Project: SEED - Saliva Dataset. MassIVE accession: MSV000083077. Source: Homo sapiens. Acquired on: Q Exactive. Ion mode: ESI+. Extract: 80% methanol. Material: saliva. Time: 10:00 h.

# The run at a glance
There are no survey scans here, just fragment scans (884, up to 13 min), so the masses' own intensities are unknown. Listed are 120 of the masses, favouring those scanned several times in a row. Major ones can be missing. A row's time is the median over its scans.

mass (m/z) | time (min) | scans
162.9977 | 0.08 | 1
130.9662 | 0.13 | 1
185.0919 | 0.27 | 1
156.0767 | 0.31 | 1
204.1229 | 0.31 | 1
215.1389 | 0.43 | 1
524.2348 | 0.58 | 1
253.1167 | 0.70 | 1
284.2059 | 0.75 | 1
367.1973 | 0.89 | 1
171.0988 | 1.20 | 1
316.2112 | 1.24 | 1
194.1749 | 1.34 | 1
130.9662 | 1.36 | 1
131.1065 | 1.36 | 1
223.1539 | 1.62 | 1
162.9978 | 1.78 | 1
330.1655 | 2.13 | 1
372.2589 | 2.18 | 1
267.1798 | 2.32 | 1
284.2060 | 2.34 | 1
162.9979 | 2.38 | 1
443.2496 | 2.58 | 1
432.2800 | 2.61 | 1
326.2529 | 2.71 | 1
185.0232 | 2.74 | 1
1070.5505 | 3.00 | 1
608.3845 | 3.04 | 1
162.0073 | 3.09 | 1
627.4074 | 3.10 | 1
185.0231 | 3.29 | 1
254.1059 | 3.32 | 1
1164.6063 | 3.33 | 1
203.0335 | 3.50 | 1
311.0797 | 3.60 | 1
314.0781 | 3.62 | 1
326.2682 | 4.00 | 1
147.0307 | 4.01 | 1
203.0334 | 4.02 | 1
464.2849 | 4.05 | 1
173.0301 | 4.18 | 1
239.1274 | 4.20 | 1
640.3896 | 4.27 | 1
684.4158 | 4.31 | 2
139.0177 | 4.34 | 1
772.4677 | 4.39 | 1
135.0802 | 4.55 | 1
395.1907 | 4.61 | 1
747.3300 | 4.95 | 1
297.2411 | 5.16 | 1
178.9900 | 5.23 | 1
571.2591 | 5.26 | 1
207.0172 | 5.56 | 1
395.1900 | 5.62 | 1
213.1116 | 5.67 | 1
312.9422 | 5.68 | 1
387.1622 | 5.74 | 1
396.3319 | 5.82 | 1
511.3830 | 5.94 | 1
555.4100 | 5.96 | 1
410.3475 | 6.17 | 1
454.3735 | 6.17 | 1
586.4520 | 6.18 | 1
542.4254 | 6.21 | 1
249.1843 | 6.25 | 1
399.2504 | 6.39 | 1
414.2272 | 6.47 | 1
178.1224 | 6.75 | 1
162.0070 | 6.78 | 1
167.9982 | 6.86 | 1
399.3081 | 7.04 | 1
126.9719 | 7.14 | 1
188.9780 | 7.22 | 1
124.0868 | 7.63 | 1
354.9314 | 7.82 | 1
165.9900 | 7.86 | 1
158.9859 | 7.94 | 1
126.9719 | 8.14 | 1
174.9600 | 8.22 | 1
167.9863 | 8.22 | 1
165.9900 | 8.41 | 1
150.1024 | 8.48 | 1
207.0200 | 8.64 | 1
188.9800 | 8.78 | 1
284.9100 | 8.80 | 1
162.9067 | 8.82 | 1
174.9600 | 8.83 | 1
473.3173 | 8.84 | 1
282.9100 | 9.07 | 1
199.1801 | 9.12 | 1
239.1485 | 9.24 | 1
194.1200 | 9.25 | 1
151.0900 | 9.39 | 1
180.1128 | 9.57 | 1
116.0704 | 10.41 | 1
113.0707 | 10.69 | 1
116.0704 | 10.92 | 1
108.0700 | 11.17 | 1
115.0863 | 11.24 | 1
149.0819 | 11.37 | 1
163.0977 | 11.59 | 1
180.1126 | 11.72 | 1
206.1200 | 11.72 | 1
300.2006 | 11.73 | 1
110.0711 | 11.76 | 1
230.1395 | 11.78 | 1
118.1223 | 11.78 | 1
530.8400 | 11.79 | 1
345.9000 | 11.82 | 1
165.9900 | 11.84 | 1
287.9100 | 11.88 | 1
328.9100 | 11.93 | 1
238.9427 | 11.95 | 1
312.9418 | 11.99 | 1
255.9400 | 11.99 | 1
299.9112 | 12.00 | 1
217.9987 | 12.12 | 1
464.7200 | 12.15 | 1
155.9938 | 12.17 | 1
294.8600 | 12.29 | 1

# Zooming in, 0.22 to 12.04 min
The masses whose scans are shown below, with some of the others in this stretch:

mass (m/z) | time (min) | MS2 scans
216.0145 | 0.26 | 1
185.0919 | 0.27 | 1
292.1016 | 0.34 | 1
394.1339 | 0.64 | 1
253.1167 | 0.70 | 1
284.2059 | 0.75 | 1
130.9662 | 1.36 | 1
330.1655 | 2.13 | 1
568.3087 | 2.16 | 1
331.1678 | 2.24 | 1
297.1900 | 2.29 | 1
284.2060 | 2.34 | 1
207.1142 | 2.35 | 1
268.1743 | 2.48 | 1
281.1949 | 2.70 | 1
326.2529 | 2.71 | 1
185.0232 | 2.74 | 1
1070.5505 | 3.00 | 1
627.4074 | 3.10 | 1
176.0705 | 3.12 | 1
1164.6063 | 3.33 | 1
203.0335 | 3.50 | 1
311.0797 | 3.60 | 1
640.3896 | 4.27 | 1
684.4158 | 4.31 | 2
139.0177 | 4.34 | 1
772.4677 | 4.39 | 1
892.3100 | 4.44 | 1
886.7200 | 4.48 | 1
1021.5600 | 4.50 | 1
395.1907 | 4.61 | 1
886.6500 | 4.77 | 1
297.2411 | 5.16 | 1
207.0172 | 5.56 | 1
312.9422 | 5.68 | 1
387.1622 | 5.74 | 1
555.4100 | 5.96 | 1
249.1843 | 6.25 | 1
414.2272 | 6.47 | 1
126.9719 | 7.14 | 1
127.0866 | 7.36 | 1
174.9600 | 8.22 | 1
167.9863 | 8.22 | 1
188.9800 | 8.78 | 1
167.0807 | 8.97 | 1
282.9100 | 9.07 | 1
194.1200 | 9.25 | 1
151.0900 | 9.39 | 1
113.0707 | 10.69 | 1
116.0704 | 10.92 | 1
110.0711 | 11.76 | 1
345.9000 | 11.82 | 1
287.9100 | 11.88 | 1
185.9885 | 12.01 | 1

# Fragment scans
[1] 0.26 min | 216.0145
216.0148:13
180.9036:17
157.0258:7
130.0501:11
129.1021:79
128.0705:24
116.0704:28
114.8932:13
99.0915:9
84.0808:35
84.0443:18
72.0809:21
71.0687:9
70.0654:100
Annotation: No annotation.

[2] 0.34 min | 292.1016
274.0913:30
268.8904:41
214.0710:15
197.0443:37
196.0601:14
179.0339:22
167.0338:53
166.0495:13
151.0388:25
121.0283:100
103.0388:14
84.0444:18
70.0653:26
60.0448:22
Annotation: Composition C11H18NO8+; not identified further.
Peak formulas, by exact mass:
  60.0448 C2H6NO+
  70.0653 C4H8N+
  84.0444 C4H6NO+
  103.0388 C4H7O3+ loss of C7H11NO5
  121.0283 C7H5O2+
  151.0388 C8H7O3+
  166.0495 C8H8NO3+
  167.0338 C8H7O4+
  179.0339 C9H7O4+
  196.0601 C9H10NO4+
  197.0443 C9H9O5+
  214.0710 C9H12NO5+ loss of C2H6O3
  274.0913 C11H16NO7+ loss of H2O

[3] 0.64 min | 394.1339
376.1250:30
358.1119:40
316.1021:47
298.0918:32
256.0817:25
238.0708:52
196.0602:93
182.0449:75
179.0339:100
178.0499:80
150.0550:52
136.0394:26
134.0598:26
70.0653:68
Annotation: Composition C15H24NO11+; not identified further.
Peak formulas, by exact mass:
  70.0653 C4H8N+
  134.0598 C8H8NO+
  136.0394 C7H6NO2+
  150.0550 C8H8NO2+
  178.0499 C9H8NO3+
  179.0339 C9H7O4+
  182.0449 C8H8NO4+
  196.0602 C9H10NO4+ loss of C6H14O7
  256.0817 C11H14NO6+ loss of C4H10O5
  298.0918 C13H16NO7+
  316.1021 C13H18NO8+ loss of C2H6O3
  358.1119 C15H20NO9+ loss of 2 H2O
  376.1250 C15H22NO10+ loss of H2O

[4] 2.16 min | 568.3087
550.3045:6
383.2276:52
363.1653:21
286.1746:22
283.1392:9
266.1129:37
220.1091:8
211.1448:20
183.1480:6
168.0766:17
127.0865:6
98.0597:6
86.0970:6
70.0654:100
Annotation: Ion C25H42N7O8+, likely [M+H]+ of C25H41N7O8; structure open. Likely class: Polypeptides.
Peak formulas, by exact mass:
  70.0654 C4H8N+
  86.0970 C5H12N+
  98.0597 C5H8NO+
  127.0865 C6H11N2O+
  168.0766 C7H10N3O2+
  211.1448 C11H19N2O2+
  266.1129 C12H16N3O4+
  286.1746 C11H22N6O3+•
  363.1653 C17H23N4O5+
  383.2276 C18H31N4O5+ loss of C7H11N3O3

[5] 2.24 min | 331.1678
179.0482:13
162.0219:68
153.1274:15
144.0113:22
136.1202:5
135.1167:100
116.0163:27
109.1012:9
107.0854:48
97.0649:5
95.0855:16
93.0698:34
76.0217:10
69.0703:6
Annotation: Composition C15H27N2O4S+; not identified further. Likely class: Carboxylic acids and derivatives.
Peak formulas, by exact mass:
  69.0703 C5H9+
  76.0217 C2H6NS+
  93.0698 C7H9+
  95.0855 C7H11+
  97.0649 C6H9O+
  107.0854 C8H11+
  109.1012 C8H13+
  116.0163 C4H6NOS+
  135.1167 C10H15+ loss of C5H12N2O4S
  144.0113 C5H6NO2S+ loss of C10H21NO2
  153.1274 C10H17O+ loss of C5H10N2O3S
  162.0219 C5H8NO3S+ loss of C10H19NO

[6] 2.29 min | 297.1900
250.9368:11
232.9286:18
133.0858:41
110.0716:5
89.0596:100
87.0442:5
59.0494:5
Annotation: Ion C13H29O7+, likely [M+H]+ of C13H28O7; structure open. Likely class: Organooxygen compounds.
Peak formulas, by exact mass:
  59.0494 C3H7O+
  87.0442 C4H7O2+
  89.0596 C4H9O2+
  133.0858 C6H13O3+ loss of C7H16O4
Chance of each structure for C13H28O7 [M+H]+:
  14% OCCCOCCOCCOCCOCCOCCO
  12% hexaethylene glycol monomethyl ether, COCCOCCOCCOCCOCCOCCO
  8% CC(CO)OCCOCCOCCOCCOCCO (in silico)
  7% CC(O)COCCOCCOCCOCCOCCO
  59% something else

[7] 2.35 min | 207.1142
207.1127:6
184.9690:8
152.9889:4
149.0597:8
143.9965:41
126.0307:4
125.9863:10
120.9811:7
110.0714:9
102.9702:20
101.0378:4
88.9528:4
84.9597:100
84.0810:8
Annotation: Probably not a sample metabolite as such: calcium adduct ion, CaC5H19N4O2+.

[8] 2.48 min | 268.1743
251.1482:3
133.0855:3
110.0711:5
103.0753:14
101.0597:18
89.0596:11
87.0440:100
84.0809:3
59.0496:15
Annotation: Ion C11H26NO6+, likely [M+NH4]+ of C11H22O6; structure open.
Peak formulas, by exact mass:
  59.0496 C3H7O+
  87.0440 C4H7O2+
  89.0596 C4H9O2+ loss of C7H17NO4
  101.0597 C5H9O2+
  103.0753 C5H11O2+ loss of C6H15NO4

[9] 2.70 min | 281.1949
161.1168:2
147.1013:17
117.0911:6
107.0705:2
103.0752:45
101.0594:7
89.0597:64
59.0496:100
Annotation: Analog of 2,5,8,11,14-Pentaoxahexadecan-16-ol (COCCOCCOCCOCCOCCO); mass difference +28.0313, +C2H4. Ion C13H29O6+, neutral C13H28O6. The link is tentative.
Peak formulas, by exact mass:
  59.0496 C3H7O+
  89.0597 C4H9O2+ loss of C9H20O4
  103.0752 C5H11O2+ loss of C8H18O4
  117.0911 C6H13O2+ loss of C7H16O4
  147.1013 C7H15O3+ loss of C6H14O3
  161.1168 C8H17O3+ loss of C5H12O3

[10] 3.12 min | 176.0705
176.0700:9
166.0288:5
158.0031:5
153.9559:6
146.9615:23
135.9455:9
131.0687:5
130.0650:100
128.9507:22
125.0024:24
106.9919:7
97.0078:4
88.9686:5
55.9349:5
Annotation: Best structure, with high confidence: Indole-3-acetic acid, O=C(O)Cc1c[nH]c2ccccc12 (C10H9NO2, [M+H]+). Likely class: Indoles and derivatives.
Peak formulas, by exact mass:
  130.0650 C9H8N+ indolylmethyl (quinolinium)
  176.0700 C10H10NO2+ precursor
Chance of each structure for C10H9NO2 [M+H]+:
  90% Indole-3-acetic acid, O=C(O)Cc1c[nH]c2ccccc12
  10% something else

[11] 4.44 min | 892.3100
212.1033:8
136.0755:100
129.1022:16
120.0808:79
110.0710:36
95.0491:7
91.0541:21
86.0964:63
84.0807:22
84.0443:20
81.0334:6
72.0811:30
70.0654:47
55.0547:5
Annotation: Fragments with one fitting formula: 136.0755 C8H10NO+, 129.1022 C6H13N2O+, 120.0808 C8H10N+, 110.0710 C5H8N3+, 95.0491 C6H7O+, 91.0541 C7H7+, 86.0964 C5H12N+, 84.0807 C5H10N+, 84.0443 C4H6NO+, 81.0334 C5H5O+, 72.0811 C4H10N+, 70.0654 C4H8N+, 55.0547 C4H7+. Possible markers: 136.0755 (tyrosine immonium), 120.0808 (phenylalanine immonium), 110.0710 (histidine immonium).

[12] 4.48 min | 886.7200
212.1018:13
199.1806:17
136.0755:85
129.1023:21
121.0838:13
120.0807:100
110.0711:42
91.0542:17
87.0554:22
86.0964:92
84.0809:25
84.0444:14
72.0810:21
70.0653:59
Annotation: Fragments with one fitting formula: 136.0755 C8H10NO+, 129.1023 C6H13N2O+, 120.0807 C8H10N+, 110.0711 C5H8N3+, 91.0542 C7H7+, 87.0554 C3H7N2O+, 86.0964 C5H12N+, 84.0809 C5H10N+, 84.0444 C4H6NO+, 72.0810 C4H10N+, 70.0653 C4H8N+. Possible markers: 136.0755 (tyrosine immonium), 120.0807 (phenylalanine immonium), 110.0711 (histidine immonium).

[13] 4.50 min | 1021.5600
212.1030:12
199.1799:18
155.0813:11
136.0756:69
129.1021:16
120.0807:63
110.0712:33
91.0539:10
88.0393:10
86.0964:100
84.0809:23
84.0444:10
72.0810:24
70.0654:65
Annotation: Fragments with one fitting formula: 155.0813 C7H11N2O2+, 136.0756 C8H10NO+, 129.1021 C6H13N2O+, 120.0807 C8H10N+, 110.0712 C5H8N3+, 91.0539 C7H7+, 88.0393 C3H6NO2+, 86.0964 C5H12N+, 84.0809 C5H10N+, 84.0444 C4H6NO+, 72.0810 C4H10N+, 70.0654 C4H8N+. Possible markers: 136.0756 (tyrosine immonium), 120.0807 (phenylalanine immonium), 110.0712 (histidine immonium).

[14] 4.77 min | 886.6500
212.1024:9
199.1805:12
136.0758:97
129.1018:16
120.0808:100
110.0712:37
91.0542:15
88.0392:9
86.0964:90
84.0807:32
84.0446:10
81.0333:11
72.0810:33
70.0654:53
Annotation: Fragments with one fitting formula: 136.0758 C8H10NO+, 120.0808 C8H10N+, 110.0712 C5H8N3+, 91.0542 C7H7+, 88.0392 C3H6NO2+, 86.0964 C5H12N+, 84.0807 C5H10N+, 84.0446 C4H6NO+, 81.0333 C5H5O+, 72.0810 C4H10N+, 70.0654 C4H8N+. Possible markers: 136.0758 (tyrosine immonium), 120.0808 (phenylalanine immonium), 110.0712 (histidine immonium).

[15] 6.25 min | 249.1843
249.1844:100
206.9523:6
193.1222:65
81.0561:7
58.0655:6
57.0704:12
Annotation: Ion C16H25O2+, likely [M+H]+ of C16H24O2; structure open.
Peak formulas, by exact mass:
  57.0704 C4H9+ loss of C12H16O2
  193.1222 C12H17O2+ loss of C4H8
  249.1844 C16H25O2+ precursor
Chance of each structure for C16H24O2 [M+H]+:
  23% 3',5'-Bis(tert-butyl)-4'-hydroxyacetophenone, CC(=O)c1cc(C(C)(C)C)c(O)c(C(C)(C)C)c1
  11% 4-tert-butyl-3-methoxy-2-(3-methylbut-2-enyl)phenol, COc1c(C(C)(C)C)ccc(O)c1CC=C(C)C
  66% something else

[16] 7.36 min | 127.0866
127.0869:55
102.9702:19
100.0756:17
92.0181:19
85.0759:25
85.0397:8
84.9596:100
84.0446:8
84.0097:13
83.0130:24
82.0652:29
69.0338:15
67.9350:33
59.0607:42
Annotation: Ion C6H11N2O+, likely [M+H]+ of C6H10N2O; structure open.

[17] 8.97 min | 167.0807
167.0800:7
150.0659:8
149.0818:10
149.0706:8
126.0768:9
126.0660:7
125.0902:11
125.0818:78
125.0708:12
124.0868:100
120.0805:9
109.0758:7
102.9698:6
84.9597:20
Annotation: Precursor loses C2H2O to 125.0708. Fragments with one fitting formula: 126.0660 C5H8N3O+, 125.0818 C5H9N4+, 125.0708 C6H9N2O+, 120.0805 C8H10N+, 109.0758 C6H9N2+.

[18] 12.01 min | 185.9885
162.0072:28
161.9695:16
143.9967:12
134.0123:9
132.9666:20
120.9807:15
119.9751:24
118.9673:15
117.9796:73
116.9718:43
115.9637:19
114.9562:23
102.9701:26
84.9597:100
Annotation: Likely inorganic or metal-containing ion.

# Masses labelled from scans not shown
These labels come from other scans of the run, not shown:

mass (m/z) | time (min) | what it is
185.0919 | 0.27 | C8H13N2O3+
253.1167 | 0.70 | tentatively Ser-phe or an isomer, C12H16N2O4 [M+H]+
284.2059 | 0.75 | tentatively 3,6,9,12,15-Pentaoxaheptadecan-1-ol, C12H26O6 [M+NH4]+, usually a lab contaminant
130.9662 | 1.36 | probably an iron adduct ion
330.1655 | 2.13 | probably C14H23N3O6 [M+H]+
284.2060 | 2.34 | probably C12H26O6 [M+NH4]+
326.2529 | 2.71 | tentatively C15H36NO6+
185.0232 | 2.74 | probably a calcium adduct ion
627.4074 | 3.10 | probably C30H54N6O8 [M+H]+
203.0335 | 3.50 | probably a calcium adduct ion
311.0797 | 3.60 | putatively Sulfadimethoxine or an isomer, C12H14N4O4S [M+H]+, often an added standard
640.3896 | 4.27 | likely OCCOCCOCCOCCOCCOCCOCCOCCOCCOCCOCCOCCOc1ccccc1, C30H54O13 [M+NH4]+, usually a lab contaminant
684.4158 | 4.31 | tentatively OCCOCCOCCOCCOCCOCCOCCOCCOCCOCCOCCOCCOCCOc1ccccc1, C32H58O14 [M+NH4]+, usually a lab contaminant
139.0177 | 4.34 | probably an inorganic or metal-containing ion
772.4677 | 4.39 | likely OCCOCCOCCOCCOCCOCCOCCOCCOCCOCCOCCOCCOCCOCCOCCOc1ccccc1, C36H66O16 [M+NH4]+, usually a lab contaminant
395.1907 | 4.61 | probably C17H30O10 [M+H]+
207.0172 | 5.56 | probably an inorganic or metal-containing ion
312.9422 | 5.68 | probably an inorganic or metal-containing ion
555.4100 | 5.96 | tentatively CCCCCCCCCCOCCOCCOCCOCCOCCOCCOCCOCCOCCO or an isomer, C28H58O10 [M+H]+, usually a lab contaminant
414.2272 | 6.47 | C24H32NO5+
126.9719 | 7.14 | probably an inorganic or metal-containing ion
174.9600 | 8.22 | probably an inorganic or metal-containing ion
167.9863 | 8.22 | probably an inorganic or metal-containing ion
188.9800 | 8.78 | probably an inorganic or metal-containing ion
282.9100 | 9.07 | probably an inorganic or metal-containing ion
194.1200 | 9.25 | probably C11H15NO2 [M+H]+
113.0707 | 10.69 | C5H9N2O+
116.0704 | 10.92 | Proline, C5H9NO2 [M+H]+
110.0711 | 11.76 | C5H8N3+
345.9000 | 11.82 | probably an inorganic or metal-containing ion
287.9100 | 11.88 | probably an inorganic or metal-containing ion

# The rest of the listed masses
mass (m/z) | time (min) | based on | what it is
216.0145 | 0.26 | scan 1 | unassigned
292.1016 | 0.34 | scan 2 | C11H18NO8+
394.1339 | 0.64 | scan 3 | C15H24NO11+
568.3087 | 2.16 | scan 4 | probably C25H41N7O8 [M+H]+
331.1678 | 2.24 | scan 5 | C15H27N2O4S+
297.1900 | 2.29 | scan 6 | probably C13H28O7 [M+H]+
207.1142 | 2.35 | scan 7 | probably a calcium adduct ion
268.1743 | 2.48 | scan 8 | probably C11H22O6 [M+NH4]+
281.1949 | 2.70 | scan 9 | C13H29O6+
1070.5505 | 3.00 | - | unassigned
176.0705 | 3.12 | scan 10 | Indole-3-acetic acid, C10H9NO2 [M+H]+
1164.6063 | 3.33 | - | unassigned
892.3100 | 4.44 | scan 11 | unassigned
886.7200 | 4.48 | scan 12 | unassigned
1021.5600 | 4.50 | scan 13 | unassigned
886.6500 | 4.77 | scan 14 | unassigned
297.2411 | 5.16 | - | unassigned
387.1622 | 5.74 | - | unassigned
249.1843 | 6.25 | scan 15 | probably C16H24O2 [M+H]+
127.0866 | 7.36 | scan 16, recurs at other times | probably C6H10N2O [M+H]+ (perhaps background, or a peak's tail)
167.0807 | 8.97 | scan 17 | unassigned
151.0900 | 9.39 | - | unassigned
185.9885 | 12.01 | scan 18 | probably an inorganic or metal-containing ion